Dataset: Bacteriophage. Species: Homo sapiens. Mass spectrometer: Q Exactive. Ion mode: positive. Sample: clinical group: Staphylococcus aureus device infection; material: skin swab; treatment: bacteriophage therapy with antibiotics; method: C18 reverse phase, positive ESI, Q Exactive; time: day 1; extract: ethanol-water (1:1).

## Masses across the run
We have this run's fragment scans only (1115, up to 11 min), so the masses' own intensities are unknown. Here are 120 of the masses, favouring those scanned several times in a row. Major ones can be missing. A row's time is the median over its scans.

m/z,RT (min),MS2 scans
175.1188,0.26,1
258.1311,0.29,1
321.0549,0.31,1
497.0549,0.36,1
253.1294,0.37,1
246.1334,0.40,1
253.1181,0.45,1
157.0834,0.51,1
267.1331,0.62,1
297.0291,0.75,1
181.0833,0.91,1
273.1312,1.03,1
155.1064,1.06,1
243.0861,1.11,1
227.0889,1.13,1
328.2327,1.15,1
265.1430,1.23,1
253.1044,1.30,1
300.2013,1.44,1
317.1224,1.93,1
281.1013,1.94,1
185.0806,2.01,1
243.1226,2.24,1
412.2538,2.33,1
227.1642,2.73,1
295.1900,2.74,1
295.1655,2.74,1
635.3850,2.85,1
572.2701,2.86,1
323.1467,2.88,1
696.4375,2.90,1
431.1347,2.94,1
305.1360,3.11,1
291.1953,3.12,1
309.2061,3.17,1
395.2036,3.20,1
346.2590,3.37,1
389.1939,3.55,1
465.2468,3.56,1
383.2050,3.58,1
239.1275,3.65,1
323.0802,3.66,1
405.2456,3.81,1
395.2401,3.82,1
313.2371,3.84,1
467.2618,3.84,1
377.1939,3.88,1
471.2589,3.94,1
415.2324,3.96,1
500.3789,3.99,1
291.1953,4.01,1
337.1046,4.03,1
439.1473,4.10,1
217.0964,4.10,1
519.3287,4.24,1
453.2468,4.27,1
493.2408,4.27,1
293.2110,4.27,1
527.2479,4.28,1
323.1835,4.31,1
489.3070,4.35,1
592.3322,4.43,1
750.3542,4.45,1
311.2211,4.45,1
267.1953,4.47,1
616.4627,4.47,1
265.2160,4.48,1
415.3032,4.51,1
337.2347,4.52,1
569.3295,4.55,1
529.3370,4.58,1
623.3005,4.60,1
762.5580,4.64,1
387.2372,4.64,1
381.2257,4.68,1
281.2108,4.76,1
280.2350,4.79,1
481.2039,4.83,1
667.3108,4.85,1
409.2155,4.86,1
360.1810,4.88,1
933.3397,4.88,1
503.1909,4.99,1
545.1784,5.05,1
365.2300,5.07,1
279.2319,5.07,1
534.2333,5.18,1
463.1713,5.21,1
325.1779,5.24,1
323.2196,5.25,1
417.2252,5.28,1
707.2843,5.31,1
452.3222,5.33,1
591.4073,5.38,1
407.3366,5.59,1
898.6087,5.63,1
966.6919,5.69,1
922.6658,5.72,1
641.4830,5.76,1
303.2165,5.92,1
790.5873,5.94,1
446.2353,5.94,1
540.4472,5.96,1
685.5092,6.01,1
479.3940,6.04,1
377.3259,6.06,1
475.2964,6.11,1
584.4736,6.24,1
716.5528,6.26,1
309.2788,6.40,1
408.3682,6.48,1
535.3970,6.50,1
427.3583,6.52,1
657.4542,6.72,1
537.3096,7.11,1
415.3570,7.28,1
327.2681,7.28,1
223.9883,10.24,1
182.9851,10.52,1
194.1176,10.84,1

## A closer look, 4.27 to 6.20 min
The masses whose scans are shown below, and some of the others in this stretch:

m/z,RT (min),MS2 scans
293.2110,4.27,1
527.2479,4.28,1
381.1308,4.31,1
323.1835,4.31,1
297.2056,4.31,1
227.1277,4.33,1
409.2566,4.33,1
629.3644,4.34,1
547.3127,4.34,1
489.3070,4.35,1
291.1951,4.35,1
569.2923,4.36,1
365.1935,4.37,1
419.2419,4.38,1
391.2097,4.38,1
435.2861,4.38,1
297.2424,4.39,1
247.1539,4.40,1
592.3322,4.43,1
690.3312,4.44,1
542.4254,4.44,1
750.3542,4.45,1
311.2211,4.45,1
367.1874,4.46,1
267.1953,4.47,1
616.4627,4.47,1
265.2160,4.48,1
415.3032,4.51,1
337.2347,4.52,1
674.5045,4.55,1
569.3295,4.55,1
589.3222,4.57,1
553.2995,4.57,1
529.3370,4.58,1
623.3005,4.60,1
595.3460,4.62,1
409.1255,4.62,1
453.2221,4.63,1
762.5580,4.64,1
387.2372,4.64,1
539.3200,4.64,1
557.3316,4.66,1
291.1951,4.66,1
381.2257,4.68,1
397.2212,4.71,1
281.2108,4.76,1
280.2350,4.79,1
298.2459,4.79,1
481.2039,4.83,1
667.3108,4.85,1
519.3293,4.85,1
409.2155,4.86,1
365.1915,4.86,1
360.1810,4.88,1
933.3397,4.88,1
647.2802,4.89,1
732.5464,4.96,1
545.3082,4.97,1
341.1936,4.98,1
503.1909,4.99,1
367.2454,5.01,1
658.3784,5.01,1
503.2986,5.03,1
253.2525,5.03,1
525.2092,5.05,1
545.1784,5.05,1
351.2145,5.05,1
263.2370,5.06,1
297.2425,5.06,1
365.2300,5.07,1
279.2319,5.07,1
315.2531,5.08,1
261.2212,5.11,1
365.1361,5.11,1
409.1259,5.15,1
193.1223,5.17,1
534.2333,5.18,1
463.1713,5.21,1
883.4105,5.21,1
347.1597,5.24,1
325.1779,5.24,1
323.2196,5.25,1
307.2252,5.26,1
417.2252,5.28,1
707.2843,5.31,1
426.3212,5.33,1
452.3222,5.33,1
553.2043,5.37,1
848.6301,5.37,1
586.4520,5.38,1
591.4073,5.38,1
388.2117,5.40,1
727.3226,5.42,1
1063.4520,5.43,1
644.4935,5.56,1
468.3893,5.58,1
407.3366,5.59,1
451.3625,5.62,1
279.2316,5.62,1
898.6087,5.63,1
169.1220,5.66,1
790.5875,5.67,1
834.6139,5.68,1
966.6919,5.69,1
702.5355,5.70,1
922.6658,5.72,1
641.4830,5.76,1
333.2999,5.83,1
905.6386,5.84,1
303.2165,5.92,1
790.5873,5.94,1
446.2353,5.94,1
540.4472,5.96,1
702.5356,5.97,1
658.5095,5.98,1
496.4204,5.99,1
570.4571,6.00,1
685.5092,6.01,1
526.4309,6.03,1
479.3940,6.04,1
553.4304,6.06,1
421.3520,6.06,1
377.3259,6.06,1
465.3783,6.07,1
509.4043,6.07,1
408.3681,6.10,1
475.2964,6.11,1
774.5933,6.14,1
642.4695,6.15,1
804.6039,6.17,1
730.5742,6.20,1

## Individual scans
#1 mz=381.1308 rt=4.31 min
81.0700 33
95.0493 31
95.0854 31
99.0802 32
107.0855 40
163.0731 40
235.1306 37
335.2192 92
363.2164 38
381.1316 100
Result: Tentative composition C20H22NaO6+.
Peak assignments:
381.1316: C20H22NaO6+ (precursor)
163.0731: C8H12NaO2+
107.0855: C8H11+
99.0802: C6H11O+
95.0854: C7H11+
95.0493: C6H7O+
81.0700: C6H9+

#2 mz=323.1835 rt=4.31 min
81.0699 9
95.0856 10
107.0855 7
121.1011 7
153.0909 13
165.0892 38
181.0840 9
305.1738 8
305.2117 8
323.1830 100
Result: Mass differences fit H2O to 305.1738. Fragments with one fitting formula: 121.1011 C9H13+, 107.0855 C8H11+, 95.0856 C7H11+, 81.0699 C6H9+. Tentative formulas, best first: C16H28NaO5+ 0.09. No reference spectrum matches.

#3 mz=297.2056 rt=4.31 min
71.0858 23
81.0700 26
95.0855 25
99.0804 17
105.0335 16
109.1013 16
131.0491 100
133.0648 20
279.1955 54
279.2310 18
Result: Tentative composition C17H29O4+.
Peak assignments:
279.1955: C17H27O3+
133.0648: C9H9O+
131.0491: C9H7O+
109.1013: C8H13+
105.0335: C7H5O+
99.0804: C6H11O+
95.0855: C7H11+
81.0700: C6H9+
71.0858: C5H11+

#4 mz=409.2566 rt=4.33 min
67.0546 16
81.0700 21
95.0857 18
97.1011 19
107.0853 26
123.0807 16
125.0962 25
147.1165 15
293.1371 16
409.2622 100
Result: Fragments with one fitting formula: 147.1165 C11H15+, 125.0962 C8H13O+, 123.0807 C8H11O+, 107.0853 C8H11+, 97.1011 C7H13+, 95.0857 C7H11+, 81.0700 C6H9+, 67.0546 C5H7+. No formula scored well. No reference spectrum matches. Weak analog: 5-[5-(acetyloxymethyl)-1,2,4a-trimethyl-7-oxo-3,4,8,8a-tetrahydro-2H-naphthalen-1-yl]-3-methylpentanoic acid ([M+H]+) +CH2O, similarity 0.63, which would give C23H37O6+.

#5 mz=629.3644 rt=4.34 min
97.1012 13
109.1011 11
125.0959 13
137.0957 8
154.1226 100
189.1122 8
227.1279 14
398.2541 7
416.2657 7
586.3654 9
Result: Likely formula C31H52N2O11 ([M+H]+, ion C31H53N2O11+).
Peak assignments:
416.2657: C21H38NO7+
398.2541: C21H36NO6+
227.1279: C12H19O4+
189.1122: C9H17O4+
154.1226: C9H16NO+
137.0957: C9H13O+
125.0959: C8H13O+
109.1011: C8H13+
97.1012: C7H13+

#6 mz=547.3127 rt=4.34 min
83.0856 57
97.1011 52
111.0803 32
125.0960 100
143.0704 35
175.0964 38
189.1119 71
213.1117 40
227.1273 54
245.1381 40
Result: Tentative composition C27H47O11+.
Peak assignments:
245.1381: C12H21O5+
227.1273: C12H19O4+
213.1117: C11H17O4+
189.1119: C9H17O4+
175.0964: C8H15O4+
143.0704: C7H11O3+
125.0960: C8H13O+
111.0803: C7H11O+
97.1011: C7H13+
83.0856: C6H11+

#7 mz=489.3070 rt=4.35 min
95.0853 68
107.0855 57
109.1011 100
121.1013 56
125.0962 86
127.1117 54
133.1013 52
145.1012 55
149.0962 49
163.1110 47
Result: Fragments with one fitting formula: 149.0962 C10H13O+, 145.1012 C11H13+, 133.1013 C10H13+, 127.1117 C8H15O+, 125.0962 C8H13O+, 121.1013 C9H13+, 109.1011 C8H13+, 107.0855 C8H11+, 95.0853 C7H11+. Tentative formulas, best first: C26H41N4O5+ 0.29; C25H45O9+ 0.13. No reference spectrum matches.

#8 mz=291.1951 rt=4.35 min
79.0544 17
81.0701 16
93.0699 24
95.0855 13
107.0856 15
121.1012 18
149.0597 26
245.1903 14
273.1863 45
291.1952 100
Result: Ion formula C18H27O3+; adduct and structure open.
Peak assignments:
291.1952: C18H27O3+ (precursor)
245.1903: C17H25O+
149.0597: C9H9O2+
121.1012: C9H13+
107.0856: C8H11+
95.0855: C7H11+
93.0699: C7H9+
81.0701: C6H9+
79.0544: C6H7+

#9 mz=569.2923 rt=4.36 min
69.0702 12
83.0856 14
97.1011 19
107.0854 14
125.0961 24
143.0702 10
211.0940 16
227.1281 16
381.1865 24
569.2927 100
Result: Tentative composition C27H46NaO11+.
Peak assignments:
569.2927: C27H46NaO11+ (precursor)
227.1281: C12H19O4+
211.0940: C9H16NaO4+
143.0702: C7H11O3+
125.0961: C8H13O+
107.0854: C8H11+
97.1011: C7H13+
83.0856: C6H11+
69.0702: C5H9+

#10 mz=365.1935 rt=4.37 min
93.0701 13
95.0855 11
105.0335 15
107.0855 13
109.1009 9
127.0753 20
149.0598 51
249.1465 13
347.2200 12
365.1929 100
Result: Tentative composition C18H30NaO6+.
Peak assignments:
365.1929: C18H30NaO6+ (precursor)
249.1465: C13H22NaO3+
149.0598: C9H9O2+
127.0753: C7H11O2+
109.1009: C8H13+
107.0855: C8H11+
105.0335: C7H5O+
95.0855: C7H11+
93.0701: C7H9+

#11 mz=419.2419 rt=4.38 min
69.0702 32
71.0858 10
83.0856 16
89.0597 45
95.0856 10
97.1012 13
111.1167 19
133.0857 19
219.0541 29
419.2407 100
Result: Tentative composition C24H35O6+.
Peak assignments:
419.2407: C24H35O6+ (precursor)
111.1167: C8H15+
97.1012: C7H13+
95.0856: C7H11+
83.0856: C6H11+
71.0858: C5H11+
69.0702: C5H9+

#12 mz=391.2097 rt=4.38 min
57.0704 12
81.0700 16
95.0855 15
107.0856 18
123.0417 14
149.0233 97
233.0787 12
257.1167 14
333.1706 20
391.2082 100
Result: Fragments with one fitting formula: 107.0856 C8H11+, 95.0855 C7H11+, 81.0700 C6H9+, 57.0704 C4H9+. No formula scored well. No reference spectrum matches.

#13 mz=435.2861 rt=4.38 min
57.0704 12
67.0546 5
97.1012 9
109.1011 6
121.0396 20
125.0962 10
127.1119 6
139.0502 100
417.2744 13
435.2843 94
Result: Likely formula C24H38N2O5 ([M+H]+, ion C24H39N2O5+).
Peak assignments:
435.2843: C24H39N2O5+ (precursor)
417.2744: C24H37N2O4+
139.0502: C6H7N2O2+
127.1119: C8H15O+
125.0962: C8H13O+
121.0396: C6H5N2O+
109.1011: C8H13+
97.1012: C7H13+
67.0546: C5H7+
57.0704: C4H9+

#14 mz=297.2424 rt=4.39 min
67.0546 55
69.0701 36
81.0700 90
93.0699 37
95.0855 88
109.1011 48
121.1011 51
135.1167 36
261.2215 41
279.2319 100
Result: Tentatively the lipid FA 18:1;O2 (C18H34O4, [M+H-H2O]+).
Peak assignments:
279.2319: C18H31O2+
261.2215: C18H29O+
135.1167: C10H15+
121.1011: C9H13+
109.1011: C8H13+
95.0855: C7H11+
93.0699: C7H9+
81.0700: C6H9+
69.0701: C5H9+
67.0546: C5H7+

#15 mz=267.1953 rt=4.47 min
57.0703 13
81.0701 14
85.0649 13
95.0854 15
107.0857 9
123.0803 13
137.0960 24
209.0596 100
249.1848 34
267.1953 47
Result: Likely formula C16H26O3 ([M+H]+, ion C16H27O3+).
Candidates for C16H26O3 [M+H]+, with the chance of each:
13% 5-Butyl-2-furanoctanoic acid, CCCCc1ccc(CCCCCCCC(=O)O)o1
87% something else
Peak assignments:
267.1953: C16H27O3+ (precursor)
249.1848: C16H25O2+
137.0960: C9H13O+
123.0803: C8H11O+
107.0857: C8H11+
95.0854: C7H11+
85.0649: C5H9O+
81.0701: C6H9+
57.0703: C4H9+

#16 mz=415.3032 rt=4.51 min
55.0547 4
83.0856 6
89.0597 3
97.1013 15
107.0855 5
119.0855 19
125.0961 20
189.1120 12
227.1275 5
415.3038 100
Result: Fragments with one fitting formula: 125.0961 C8H13O+, 119.0855 C9H11+, 107.0855 C8H11+, 97.1013 C7H13+, 89.0597 C4H9O2+, 83.0856 C6H11+, 55.0547 C4H7+. Commonly read as 89.0597 (polyethylene glycol unit), though other structures fit. No formula scored well. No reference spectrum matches.

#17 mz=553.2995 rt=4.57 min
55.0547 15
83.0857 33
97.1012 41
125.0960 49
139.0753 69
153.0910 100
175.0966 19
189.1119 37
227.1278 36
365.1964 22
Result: Tentative composition C29H45O10+. This ion alone may not settle the call.
Peak assignments:
365.1964: C20H29O6+
227.1278: C12H19O4+
189.1119: C9H17O4+
175.0966: C8H15O4+
153.0910: C9H13O2+
139.0753: C8H11O2+
125.0960: C8H13O+
97.1012: C7H13+
83.0857: C6H11+
55.0547: C4H7+

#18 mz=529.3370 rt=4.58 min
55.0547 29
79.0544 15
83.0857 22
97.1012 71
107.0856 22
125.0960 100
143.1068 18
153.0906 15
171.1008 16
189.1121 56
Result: Tentative composition C28H49O9+. This ion alone may not settle the call.
Peak assignments:
189.1121: C9H17O4+
171.1008: C9H15O3+
153.0906: C9H13O2+
143.1068: C8H15O2+
125.0960: C8H13O+
107.0856: C8H11+
97.1012: C7H13+
83.0857: C6H11+
79.0544: C6H7+
55.0547: C4H7+

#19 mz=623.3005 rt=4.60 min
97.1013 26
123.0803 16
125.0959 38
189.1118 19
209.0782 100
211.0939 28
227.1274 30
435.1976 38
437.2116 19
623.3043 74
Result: Tentative composition C30H48NaO12+.
Peak assignments:
623.3043: C30H48NaO12+ (precursor)
435.1976: C21H32NaO8+
227.1274: C12H19O4+
211.0939: C9H16NaO4+
209.0782: C9H14NaO4+
189.1118: C9H17O4+
125.0959: C8H13O+
123.0803: C8H11O+
97.1013: C7H13+

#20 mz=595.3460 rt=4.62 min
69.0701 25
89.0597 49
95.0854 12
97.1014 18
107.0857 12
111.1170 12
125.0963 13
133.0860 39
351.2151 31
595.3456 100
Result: Tentative composition C32H51O10+. This ion alone may not settle the call.
Peak assignments:
595.3456: C32H51O10+ (precursor)
133.0860: C6H13O3+
125.0963: C8H13O+
111.1170: C8H15+
107.0857: C8H11+
97.1014: C7H13+
95.0854: C7H11+
89.0597: C4H9O2+
69.0701: C5H9+

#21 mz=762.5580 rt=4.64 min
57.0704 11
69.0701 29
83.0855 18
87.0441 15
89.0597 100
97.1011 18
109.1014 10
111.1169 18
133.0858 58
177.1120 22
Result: Tentative composition C37H80NO14+.
Peak assignments:
177.1120: C8H17O4+
133.0858: C6H13O3+
111.1169: C8H15+
109.1014: C8H13+
97.1011: C7H13+
89.0597: C4H9O2+
87.0441: C4H7O2+
83.0855: C6H11+
69.0701: C5H9+
57.0704: C4H9+

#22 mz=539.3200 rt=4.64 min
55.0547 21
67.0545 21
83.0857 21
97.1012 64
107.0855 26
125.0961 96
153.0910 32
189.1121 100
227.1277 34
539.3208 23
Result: Fragments with one fitting formula: 125.0961 C8H13O+, 107.0855 C8H11+, 97.1012 C7H13+, 83.0857 C6H11+, 67.0545 C5H7+, 55.0547 C4H7+. Tentative formulas, best first: C29H47O9+ 0.33. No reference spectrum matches.

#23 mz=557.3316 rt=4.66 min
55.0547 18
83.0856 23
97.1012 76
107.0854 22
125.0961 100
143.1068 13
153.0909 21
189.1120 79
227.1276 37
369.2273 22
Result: Tentative composition C29H49O10+. A better scan would help confirm this.
Peak assignments:
369.2273: C20H33O6+
227.1276: C12H19O4+
189.1120: C9H17O4+
153.0909: C9H13O2+
143.1068: C8H15O2+
125.0961: C8H13O+
107.0854: C8H11+
97.1012: C7H13+
83.0856: C6H11+
55.0547: C4H7+

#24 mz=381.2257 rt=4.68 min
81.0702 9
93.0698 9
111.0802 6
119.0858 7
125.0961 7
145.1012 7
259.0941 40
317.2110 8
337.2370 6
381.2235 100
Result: Mass differences fit CO2 to 337.2370, CH2O2 + H2O to 317.2110. Fragments with one fitting formula: 145.1012 C11H13+, 125.0961 C8H13O+, 119.0858 C9H11+, 111.0802 C7H11O+, 93.0698 C7H9+, 81.0702 C6H9+. No formula scored well. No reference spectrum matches.

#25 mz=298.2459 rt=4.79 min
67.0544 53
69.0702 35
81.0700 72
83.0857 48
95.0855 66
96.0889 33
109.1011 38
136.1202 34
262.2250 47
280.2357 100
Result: Ion formula C18H33O3+; adduct and structure open. The selected precursor is its M+1 isotope peak.

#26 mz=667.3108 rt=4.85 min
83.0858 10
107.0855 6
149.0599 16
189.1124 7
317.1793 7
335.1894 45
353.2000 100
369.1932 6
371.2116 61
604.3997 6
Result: Fragments with one fitting formula: 107.0855 C8H11+, 83.0858 C6H11+. No formula scored well. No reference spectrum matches.

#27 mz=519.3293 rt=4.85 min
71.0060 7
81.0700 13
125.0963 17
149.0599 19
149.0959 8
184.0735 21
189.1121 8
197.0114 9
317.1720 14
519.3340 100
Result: Fragments with one fitting formula: 149.0959 C10H13O+, 125.0963 C8H13O+, 81.0700 C6H9+. No formula scored well. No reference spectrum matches.

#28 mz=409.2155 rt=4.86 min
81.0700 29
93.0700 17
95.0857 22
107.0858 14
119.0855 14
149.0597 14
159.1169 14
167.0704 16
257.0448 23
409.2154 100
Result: Fragments with one fitting formula: 167.0704 C9H11O3+, 159.1169 C12H15+, 119.0855 C9H11+, 107.0858 C8H11+, 95.0857 C7H11+, 93.0700 C7H9+, 81.0700 C6H9+. No formula scored well. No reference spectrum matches.

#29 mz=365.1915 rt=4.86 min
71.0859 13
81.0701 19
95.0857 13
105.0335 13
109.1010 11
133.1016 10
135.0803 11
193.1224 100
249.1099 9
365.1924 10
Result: Tentative formulas, best first: C15H29N2O8+ 0.56. If C15H29N2O8+: peaks explained: 193.1224 C12H17O2+, 135.0803 C9H11O+, 133.1016 C10H13+, 109.1010 C8H13+, 105.0335 C7H5O+, 95.0857 C7H11+, 81.0701 C6H9+, 71.0859 C5H11+. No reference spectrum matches.

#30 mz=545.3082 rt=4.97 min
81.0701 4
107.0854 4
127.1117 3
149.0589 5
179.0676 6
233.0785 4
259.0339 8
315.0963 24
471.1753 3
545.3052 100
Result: Fragments with one fitting formula: 127.1117 C8H15O+, 107.0854 C8H11+, 81.0701 C6H9+. No formula scored well. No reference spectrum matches.

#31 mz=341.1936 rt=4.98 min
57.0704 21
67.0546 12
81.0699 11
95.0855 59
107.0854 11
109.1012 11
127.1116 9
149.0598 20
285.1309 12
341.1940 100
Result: Mass differences fit C4H8 to 285.1309. Fragments with one fitting formula: 127.1116 C8H15O+, 109.1012 C8H13+, 107.0854 C8H11+, 95.0855 C7H11+, 81.0699 C6H9+, 67.0546 C5H7+, 57.0704 C4H9+. No formula scored well. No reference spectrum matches.

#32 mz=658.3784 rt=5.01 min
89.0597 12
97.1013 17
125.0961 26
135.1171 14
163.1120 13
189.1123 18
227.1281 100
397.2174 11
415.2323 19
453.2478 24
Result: Likely formula C33H52O12 ([M+NH4]+, ion C33H56NO12+).
Peak assignments:
453.2478: C24H37O8+
415.2323: C21H35O8+
227.1281: C12H19O4+
189.1123: C9H17O4+
163.1120: C11H15O+
135.1171: C10H15+
125.0961: C8H13O+
97.1013: C7H13+
89.0597: C4H9O2+

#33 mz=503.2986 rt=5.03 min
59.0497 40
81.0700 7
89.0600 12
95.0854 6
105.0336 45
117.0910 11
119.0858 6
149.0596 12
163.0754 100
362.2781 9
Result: Fragments with one fitting formula: 119.0858 C9H11+, 117.0910 C6H13O2+, 95.0854 C7H11+, 89.0600 C4H9O2+, 81.0700 C6H9+, 59.0497 C3H7O+. Tentative formulas, best first: C27H44NaO7+ 0.08. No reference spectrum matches.

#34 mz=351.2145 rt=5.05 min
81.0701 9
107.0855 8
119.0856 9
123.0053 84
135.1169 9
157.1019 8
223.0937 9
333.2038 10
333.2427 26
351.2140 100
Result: Mass differences fit H2O to 333.2038. Fragments with one fitting formula: 135.1169 C10H15+, 119.0856 C9H11+, 107.0855 C8H11+, 81.0701 C6H9+. No formula scored well. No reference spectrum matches.

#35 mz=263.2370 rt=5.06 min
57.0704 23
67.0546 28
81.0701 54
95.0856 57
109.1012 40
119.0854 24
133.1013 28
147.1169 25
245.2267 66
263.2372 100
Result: Ion formula C18H31O+; adduct and structure open. Likely class: Fatty Acyls.
Peak assignments:
263.2372: C18H31O+ (precursor)
245.2267: C18H29+
147.1169: C11H15+
133.1013: C10H13+
119.0854: C9H11+
109.1012: C8H13+
95.0856: C7H11+
81.0701: C6H9+
67.0546: C5H7+
57.0704: C4H9+

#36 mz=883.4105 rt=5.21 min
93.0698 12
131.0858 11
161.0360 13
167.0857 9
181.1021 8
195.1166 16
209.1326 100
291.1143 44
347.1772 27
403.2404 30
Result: Fragments with one fitting formula: 131.0858 C10H11+, 93.0698 C7H9+. No formula scored well. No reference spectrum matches.

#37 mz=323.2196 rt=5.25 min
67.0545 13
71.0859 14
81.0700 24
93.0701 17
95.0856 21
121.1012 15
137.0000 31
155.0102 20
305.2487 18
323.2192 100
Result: Tentative composition C17H32NaO4+. This ion alone may not settle the call.
Peak assignments:
323.2192: C17H32NaO4+ (precursor)
121.1012: C9H13+
95.0856: C7H11+
93.0701: C7H9+
81.0700: C6H9+
71.0859: C5H11+
67.0545: C5H7+

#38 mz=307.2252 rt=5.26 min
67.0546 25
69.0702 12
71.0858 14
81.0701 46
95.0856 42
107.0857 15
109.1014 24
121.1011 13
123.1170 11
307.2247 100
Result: Fragments with one fitting formula: 123.1170 C9H15+, 121.1011 C9H13+, 109.1014 C8H13+, 107.0857 C8H11+, 95.0856 C7H11+, 81.0701 C6H9+, 71.0858 C5H11+, 69.0702 C5H9+, 67.0546 C5H7+. No formula scored well. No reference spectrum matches.

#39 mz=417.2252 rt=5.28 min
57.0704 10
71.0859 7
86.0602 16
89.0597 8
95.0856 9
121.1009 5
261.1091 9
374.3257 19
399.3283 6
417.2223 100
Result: Fragments with one fitting formula: 121.1009 C9H13+, 95.0856 C7H11+, 89.0597 C4H9O2+, 86.0602 C4H8NO+, 71.0859 C5H11+, 57.0704 C4H9+. Commonly read as 89.0597 (polyethylene glycol unit), though other structures fit. No formula scored well. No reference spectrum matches.

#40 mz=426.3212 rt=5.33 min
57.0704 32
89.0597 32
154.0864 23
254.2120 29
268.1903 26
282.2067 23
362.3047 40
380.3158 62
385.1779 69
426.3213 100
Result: Ion formula C24H44NO5+; adduct and structure open.
Peak assignments:
426.3213: C24H44NO5+ (precursor)
380.3158: C23H42NO3+
362.3047: C23H40NO2+
282.2067: C16H28NO3+
268.1903: C15H26NO3+
254.2120: C15H28NO2+
154.0864: C8H12NO2+
57.0704: C4H9+

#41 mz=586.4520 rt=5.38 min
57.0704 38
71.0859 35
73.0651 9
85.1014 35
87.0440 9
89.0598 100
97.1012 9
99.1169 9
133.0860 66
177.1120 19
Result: [M+NH4]+ of C29H60O10; a weak lead is CCCCCCCCCCCOCCOCCOCCOCCOCCOCCOCCOCCOCCO or something close to it. Likely class: Organooxygen compounds.
Peak assignments:
177.1120: C8H17O4+
133.0860: C6H13O3+
99.1169: C7H15+
97.1012: C7H13+
89.0598: C4H9O2+
87.0440: C4H7O2+
85.1014: C6H13+
73.0651: C4H9O+
71.0859: C5H11+
57.0704: C4H9+

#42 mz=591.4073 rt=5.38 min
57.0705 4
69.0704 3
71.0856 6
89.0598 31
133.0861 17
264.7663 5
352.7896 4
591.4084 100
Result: Appears at about the same time as scan 41, and the two masses fit one molecule, C29H60O10, as [M+NH4]+ there and [M+Na]+ here. [M+Na]+ of C29H60O10; a weak lead is CCCCCCCCCCCOCCOCCOCCOCCOCCOCCOCCOCCOCCO or something close to it. Likely class: Organooxygen compounds. This ion alone may not settle the call.
Peak assignments:
591.4084: C29H60NaO10+ (precursor)
133.0861: C6H13O3+
89.0598: C4H9O2+
71.0856: C5H11+
69.0704: C5H9+
57.0705: C4H9+

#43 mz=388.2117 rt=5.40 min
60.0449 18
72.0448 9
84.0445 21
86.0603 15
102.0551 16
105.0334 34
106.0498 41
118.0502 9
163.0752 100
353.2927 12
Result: Tentative composition C22H30NO5+.
Peak assignments:
163.0752: C10H11O2+
118.0502: C4H8NO3+
106.0498: C3H8NO3+
105.0334: C7H5O+
102.0551: C4H8NO2+
86.0603: C4H8NO+
84.0445: C4H6NO+
72.0448: C3H6NO+
60.0449: C2H6NO+

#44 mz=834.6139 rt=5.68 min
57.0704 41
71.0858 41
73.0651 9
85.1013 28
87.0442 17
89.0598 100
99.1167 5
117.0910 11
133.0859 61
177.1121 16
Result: Likely formula C41H84O15 ([M+NH4]+, ion C41H88NO15+). Likely class: Organooxygen compounds.
Candidates for C41H84O15 [M+NH4]+, with the chance of each:
28% CCCCCCCCCCCCCOCCOCCOCCOCCOCCOCCOCCOCCOCCOCCOCCOCCOCCOCCO
6% CC(C)CCCCCCCCCCOCCOCCOCCOCCOCCOCCOCCOCCOCCOCCOCCOCCOCCOCCO
66% something else
Peak assignments:
177.1121: C8H17O4+
133.0859: C6H13O3+
117.0910: C6H13O2+
99.1167: C7H15+
89.0598: C4H9O2+
87.0442: C4H7O2+
85.1013: C6H13+
73.0651: C4H9O+
71.0858: C5H11+
57.0704: C4H9+

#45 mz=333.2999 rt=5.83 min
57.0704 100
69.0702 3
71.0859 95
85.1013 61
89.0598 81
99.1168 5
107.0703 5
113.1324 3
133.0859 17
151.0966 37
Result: [M+H]+ of C19H40O4; a weak lead is 2-[2-(2-tridecoxyethoxy)ethoxy]ethanol, CCCCCCCCCCCCCOCCOCCOCCO or something close to it. Likely class: Organooxygen compounds.
Peak assignments:
151.0966: C6H15O4+
107.0703: C4H11O3+
99.1168: C7H15+
85.1013: C6H13+
71.0859: C5H11+
57.0704: C4H9+

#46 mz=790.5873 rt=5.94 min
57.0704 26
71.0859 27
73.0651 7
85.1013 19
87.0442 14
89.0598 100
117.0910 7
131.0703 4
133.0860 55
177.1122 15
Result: Likely formula C39H80O14 ([M+NH4]+, ion C39H84NO14+). Likely class: Organooxygen compounds.
Candidates for C39H80O14 [M+NH4]+, with the chance of each:
26% CCCCCCCCCCCCCOCCOCCOCCOCCOCCOCCOCCOCCOCCOCCOCCOCCOCCO
5% CC(C)CCCCCCCCCCOCCOCCOCCOCCOCCOCCOCCOCCOCCOCCOCCOCCOCCO
69% something else
Peak assignments:
177.1122: C8H17O4+
133.0860: C6H13O3+
131.0703: C6H11O3+
117.0910: C6H13O2+
89.0598: C4H9O2+
87.0442: C4H7O2+
85.1013: C6H13+
73.0651: C4H9O+
71.0859: C5H11+
57.0704: C4H9+

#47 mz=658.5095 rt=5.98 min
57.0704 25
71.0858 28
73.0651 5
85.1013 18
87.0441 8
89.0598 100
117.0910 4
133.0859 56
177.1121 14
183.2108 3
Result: [M+NH4]+ of C33H68O11; a weak lead is C13-Alcohol-10-ethoxylate, CCCCCCCCCCCCCOCCOCCOCCOCCOCCOCCOCCOCCOCCOCCO or something close to it. Likely class: Organooxygen compounds.
Candidates for C33H68O11 [M+NH4]+, with the chance of each:
38% C13-Alcohol-10-ethoxylate, CCCCCCCCCCCCCOCCOCCOCCOCCOCCOCCOCCOCCOCCOCCO
4% CC(C)CCCCCCCCCCOCCOCCOCCOCCOCCOCCOCCOCCOCCOCCO
58% something else
Peak assignments:
177.1121: C8H17O4+
133.0859: C6H13O3+
117.0910: C6H13O2+
89.0598: C4H9O2+
87.0441: C4H7O2+
85.1013: C6H13+
73.0651: C4H9O+
71.0858: C5H11+
57.0704: C4H9+

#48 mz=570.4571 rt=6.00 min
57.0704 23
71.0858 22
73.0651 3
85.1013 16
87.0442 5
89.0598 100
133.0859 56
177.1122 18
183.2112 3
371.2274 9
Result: [M+NH4]+ of C29H60O9; a weak lead is CCCCCCCCCCCCCOCCOCCOCCOCCOCCOCCOCCOCCO or something close to it. Likely class: Organooxygen compounds.
Candidates for C29H60O9 [M+NH4]+, with the chance of each:
41% CCCCCCCCCCCCCOCCOCCOCCOCCOCCOCCOCCOCCO
10% CC(C)CCCCCCCCCCOCCOCCOCCOCCOCCOCCOCCOCCO
49% something else
Peak assignments:
371.2274: C16H35O9+
177.1122: C8H17O4+
133.0859: C6H13O3+
89.0598: C4H9O2+
87.0442: C4H7O2+
85.1013: C6H13+
71.0858: C5H11+
57.0704: C4H9+

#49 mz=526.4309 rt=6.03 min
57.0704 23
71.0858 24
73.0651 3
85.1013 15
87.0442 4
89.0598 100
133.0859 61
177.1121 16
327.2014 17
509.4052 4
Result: [M+NH4]+ of C27H56O8; a weak lead is CCCCCCCCCCCCCOCCOCCOCCOCCOCCOCCOCCO or something close to it. Likely class: Organooxygen compounds.
Peak assignments:
327.2014: C14H31O8+
85.1013: C6H13+
71.0858: C5H11+
57.0704: C4H9+

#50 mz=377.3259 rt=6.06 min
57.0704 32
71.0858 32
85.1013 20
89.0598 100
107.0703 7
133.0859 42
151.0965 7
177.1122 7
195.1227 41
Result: [M+H]+ of C21H44O5; a weak lead is 2-[2-[2-(2-tridecoxyethoxy)ethoxy]ethoxy]ethanol, CCCCCCCCCCCCCOCCOCCOCCOCCO or something close to it. Likely class: Organooxygen compounds.
Peak assignments:
195.1227: C8H19O5+
151.0965: C6H15O4+
107.0703: C4H11O3+
85.1013: C6H13+
71.0858: C5H11+
57.0704: C4H9+

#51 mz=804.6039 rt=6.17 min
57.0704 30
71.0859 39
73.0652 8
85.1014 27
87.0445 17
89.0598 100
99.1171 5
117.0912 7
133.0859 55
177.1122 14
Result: [M+NH4]+ of C40H82O14; a weak lead is CCCCCCCCCCCCCCOCCOCCOCCOCCOCCOCCOCCOCCOCCOCCOCCOCCOCCO or something close to it. Likely class: Organooxygen compounds.
Peak assignments:
177.1122: C8H17O4+
133.0859: C6H13O3+
117.0912: C6H13O2+
99.1171: C7H15+
89.0598: C4H9O2+
87.0445: C4H7O2+
85.1014: C6H13+
73.0652: C4H9O+
71.0859: C5H11+
57.0704: C4H9+

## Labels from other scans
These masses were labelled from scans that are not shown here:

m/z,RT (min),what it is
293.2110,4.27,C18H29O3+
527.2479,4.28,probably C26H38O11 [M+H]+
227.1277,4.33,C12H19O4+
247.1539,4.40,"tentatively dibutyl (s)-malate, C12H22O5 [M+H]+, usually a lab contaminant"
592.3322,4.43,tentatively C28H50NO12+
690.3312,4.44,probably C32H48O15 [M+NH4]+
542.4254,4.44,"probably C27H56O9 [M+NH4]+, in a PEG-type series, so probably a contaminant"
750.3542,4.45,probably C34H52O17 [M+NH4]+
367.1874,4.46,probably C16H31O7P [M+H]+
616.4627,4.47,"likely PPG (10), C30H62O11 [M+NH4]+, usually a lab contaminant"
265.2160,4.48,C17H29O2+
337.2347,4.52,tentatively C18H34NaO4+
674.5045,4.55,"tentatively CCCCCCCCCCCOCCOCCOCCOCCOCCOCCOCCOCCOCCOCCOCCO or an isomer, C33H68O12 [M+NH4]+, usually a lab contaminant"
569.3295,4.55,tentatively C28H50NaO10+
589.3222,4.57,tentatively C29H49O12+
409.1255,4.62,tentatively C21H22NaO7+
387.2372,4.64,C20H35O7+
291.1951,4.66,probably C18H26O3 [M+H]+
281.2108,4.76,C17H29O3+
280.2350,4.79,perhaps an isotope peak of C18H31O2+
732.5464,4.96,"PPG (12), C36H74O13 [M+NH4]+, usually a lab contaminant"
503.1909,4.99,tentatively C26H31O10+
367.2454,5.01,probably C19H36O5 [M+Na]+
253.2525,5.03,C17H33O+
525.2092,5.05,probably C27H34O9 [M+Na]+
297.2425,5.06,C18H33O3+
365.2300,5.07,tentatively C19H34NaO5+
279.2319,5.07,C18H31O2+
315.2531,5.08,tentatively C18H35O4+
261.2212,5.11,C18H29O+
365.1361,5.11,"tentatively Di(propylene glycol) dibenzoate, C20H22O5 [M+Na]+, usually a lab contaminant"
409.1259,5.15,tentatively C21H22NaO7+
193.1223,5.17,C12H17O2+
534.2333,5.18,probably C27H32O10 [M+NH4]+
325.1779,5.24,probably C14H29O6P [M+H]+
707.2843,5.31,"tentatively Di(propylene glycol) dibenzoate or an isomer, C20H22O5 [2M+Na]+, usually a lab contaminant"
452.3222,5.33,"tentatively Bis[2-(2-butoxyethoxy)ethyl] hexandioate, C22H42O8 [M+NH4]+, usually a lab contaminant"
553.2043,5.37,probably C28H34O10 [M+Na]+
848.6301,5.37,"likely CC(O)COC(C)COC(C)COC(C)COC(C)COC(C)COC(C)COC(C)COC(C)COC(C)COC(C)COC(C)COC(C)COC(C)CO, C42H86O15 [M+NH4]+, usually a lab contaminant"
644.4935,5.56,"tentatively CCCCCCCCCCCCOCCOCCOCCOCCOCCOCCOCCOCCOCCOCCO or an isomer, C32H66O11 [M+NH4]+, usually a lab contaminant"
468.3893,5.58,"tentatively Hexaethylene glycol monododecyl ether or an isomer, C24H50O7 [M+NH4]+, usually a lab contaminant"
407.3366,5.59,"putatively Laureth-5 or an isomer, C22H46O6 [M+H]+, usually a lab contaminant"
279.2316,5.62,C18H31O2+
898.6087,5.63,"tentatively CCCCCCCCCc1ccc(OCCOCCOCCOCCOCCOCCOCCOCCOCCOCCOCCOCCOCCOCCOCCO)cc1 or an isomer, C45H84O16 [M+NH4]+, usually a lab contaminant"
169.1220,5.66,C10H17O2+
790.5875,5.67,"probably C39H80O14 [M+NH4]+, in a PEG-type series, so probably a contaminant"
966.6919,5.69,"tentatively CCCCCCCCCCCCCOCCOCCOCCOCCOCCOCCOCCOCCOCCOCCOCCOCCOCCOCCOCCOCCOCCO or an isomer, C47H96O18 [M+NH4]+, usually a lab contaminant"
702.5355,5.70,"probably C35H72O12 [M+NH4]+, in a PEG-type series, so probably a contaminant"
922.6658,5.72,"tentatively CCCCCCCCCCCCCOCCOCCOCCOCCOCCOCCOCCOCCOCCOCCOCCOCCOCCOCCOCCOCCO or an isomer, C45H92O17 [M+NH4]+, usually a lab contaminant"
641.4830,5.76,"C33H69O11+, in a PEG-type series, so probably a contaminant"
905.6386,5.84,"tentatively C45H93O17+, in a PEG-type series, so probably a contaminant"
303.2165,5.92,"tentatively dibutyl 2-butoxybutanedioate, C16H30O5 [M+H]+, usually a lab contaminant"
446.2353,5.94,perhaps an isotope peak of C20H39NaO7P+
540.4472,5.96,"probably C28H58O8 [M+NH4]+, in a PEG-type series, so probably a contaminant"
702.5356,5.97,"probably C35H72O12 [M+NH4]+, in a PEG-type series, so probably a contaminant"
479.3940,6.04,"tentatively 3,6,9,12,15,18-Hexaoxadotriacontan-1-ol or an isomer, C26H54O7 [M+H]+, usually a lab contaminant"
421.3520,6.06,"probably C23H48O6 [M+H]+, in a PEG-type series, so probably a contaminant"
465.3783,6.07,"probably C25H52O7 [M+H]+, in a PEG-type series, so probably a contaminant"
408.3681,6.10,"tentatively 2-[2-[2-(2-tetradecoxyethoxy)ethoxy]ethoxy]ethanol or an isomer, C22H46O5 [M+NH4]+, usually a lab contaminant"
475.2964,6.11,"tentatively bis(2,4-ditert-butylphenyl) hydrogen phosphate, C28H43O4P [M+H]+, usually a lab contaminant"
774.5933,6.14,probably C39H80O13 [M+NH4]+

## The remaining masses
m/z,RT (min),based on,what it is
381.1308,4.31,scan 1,tentatively C20H22NaO6+
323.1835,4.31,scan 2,unlabelled
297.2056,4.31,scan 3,tentatively C17H29O4+
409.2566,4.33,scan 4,unlabelled
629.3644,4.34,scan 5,probably C31H52N2O11 [M+H]+
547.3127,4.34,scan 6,tentatively C27H47O11+
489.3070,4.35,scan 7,unlabelled
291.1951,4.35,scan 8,C18H27O3+
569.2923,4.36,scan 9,tentatively C27H46NaO11+
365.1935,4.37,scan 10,tentatively C18H30NaO6+
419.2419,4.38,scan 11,tentatively C24H35O6+
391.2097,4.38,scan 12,unlabelled
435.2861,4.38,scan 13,probably C24H38N2O5 [M+H]+
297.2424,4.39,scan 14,"tentatively FA 18:1;O2, C18H34O4 [M+H-H2O]+"
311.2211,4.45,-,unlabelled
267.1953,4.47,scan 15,probably C16H26O3 [M+H]+
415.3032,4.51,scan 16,unlabelled
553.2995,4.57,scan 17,tentatively C29H45O10+
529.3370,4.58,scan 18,tentatively C28H49O9+
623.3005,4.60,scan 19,tentatively C30H48NaO12+
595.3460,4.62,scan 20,tentatively C32H51O10+
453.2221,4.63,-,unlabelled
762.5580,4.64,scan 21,"tentatively C37H80NO14+, in a PEG-type series, so probably a contaminant"
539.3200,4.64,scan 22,unlabelled
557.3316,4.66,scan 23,tentatively C29H49O10+
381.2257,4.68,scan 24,unlabelled
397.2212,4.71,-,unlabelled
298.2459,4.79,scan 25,perhaps an isotope peak of C18H33O3+
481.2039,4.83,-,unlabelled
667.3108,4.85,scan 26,unlabelled
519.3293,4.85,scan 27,unlabelled
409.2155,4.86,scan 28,unlabelled
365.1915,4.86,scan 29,unlabelled
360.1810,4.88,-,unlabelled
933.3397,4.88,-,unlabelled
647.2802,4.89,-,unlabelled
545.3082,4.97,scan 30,unlabelled
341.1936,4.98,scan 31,unlabelled
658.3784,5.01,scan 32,probably C33H52O12 [M+NH4]+
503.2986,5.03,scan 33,unlabelled
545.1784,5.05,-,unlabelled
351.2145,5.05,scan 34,unlabelled
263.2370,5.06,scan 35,C18H31O+
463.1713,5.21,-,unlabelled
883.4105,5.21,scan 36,unlabelled
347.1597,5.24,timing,probably [M+Na]+ of the molecule that gives 325.1779 (C14H29O6P)
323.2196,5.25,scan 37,tentatively C17H32NaO4+
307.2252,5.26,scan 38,unlabelled
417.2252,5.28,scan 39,unlabelled
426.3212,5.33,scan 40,C24H44NO5+
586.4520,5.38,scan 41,"tentatively CCCCCCCCCCCOCCOCCOCCOCCOCCOCCOCCOCCOCCO or an isomer, C29H60O10 [M+NH4]+, usually a lab contaminant"
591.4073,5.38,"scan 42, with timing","probably [M+Na]+ of the molecule that gives 586.4520 (tentatively CCCCCCCCCCCOCCOCCOCCOCCOCCOCCOCCOCCOCCO or an isomer), usually a lab contaminant"
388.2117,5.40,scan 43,tentatively C22H30NO5+
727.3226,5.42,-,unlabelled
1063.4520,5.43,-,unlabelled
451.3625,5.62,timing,"probably [M+H]+ of the molecule that gives 468.3893 (tentatively Hexaethylene glycol monododecyl ether or an isomer), usually a lab contaminant"
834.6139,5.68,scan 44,"probably C41H84O15 [M+NH4]+, in a PEG-type series, so probably a contaminant"
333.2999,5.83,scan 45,"tentatively 2-[2-(2-tridecoxyethoxy)ethoxy]ethanol or an isomer, C19H40O4 [M+H]+, usually a lab contaminant"
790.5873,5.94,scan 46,"probably C39H80O14 [M+NH4]+, in a PEG-type series, so probably a contaminant"
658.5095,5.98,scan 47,"tentatively C13-Alcohol-10-ethoxylate or an isomer, C33H68O11 [M+NH4]+, usually a lab contaminant"
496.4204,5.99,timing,"probably [M+NH4]+ of the molecule that gives 479.3940 (tentatively 3,6,9,12,15,18-Hexaoxadotriacontan-1-ol or an isomer), usually a lab contaminant"
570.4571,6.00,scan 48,"tentatively CCCCCCCCCCCCCOCCOCCOCCOCCOCCOCCOCCOCCO or an isomer, C29H60O9 [M+NH4]+, usually a lab contaminant"
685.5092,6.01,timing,"probably [M+H]+ of the molecule that gives 702.5356 (C35H72O12), in a PEG-type series, so probably a contaminant"
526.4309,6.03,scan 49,"tentatively CCCCCCCCCCCCCOCCOCCOCCOCCOCCOCCOCCO or an isomer, C27H56O8 [M+NH4]+, usually a lab contaminant"
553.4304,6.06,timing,"probably [M+H]+ of the molecule that gives 570.4571 (tentatively CCCCCCCCCCCCCOCCOCCOCCOCCOCCOCCOCCOCCO or an isomer), usually a lab contaminant"
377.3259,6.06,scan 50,"tentatively 2-[2-[2-(2-tridecoxyethoxy)ethoxy]ethoxy]ethanol or an isomer, C21H44O5 [M+H]+, usually a lab contaminant"
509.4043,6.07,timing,"probably [M+H]+ of the molecule that gives 526.4309 (tentatively CCCCCCCCCCCCCOCCOCCOCCOCCOCCOCCOCCO or an isomer), usually a lab contaminant"
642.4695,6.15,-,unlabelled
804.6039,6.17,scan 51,"tentatively CCCCCCCCCCCCCCOCCOCCOCCOCCOCCOCCOCCOCCOCCOCCOCCOCCOCCO or an isomer, C40H82O14 [M+NH4]+, usually a lab contaminant"
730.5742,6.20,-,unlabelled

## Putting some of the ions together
- At 5.24 min, 2 masses probably come from one molecule, C14H29O6P: 325.1779 [M+H]+ and 347.1597 [M+Na]+.
- At 5.38 min, 2 masses probably come from one molecule, tentatively CCCCCCCCCCCOCCOCCOCCOCCOCCOCCOCCOCCOCCO or an isomer (C29H60O10), usually a lab contaminant: 586.4520 [M+NH4]+ and 591.4073 [M+Na]+.
- At 5.58 min, 2 masses probably come from one molecule, tentatively Hexaethylene glycol monododecyl ether or an isomer (C24H50O7), usually a lab contaminant: 468.3893 [M+NH4]+ and 451.3625 [M+H]+.
- At 5.97 min, 2 masses probably come from one molecule, C35H72O12, in a PEG-type series, so probably a contaminant: 702.5356 [M+NH4]+ and 685.5092 [M+H]+.
- At 6.00 min, 2 masses probably come from one molecule, tentatively CCCCCCCCCCCCCOCCOCCOCCOCCOCCOCCOCCOCCO or an isomer (C29H60O9), usually a lab contaminant: 570.4571 [M+NH4]+ and 553.4304 [M+H]+.
- At 6.03 min, 2 masses probably come from one molecule, tentatively CCCCCCCCCCCCCOCCOCCOCCOCCOCCOCCOCCO or an isomer (C27H56O8), usually a lab contaminant: 526.4309 [M+NH4]+ and 509.4043 [M+H]+.
- At 6.04 min, 2 masses probably come from one molecule, tentatively 3,6,9,12,15,18-Hexaoxadotriacontan-1-ol or an isomer (C26H54O7), usually a lab contaminant: 479.3940 [M+H]+ and 496.4204 [M+NH4]+.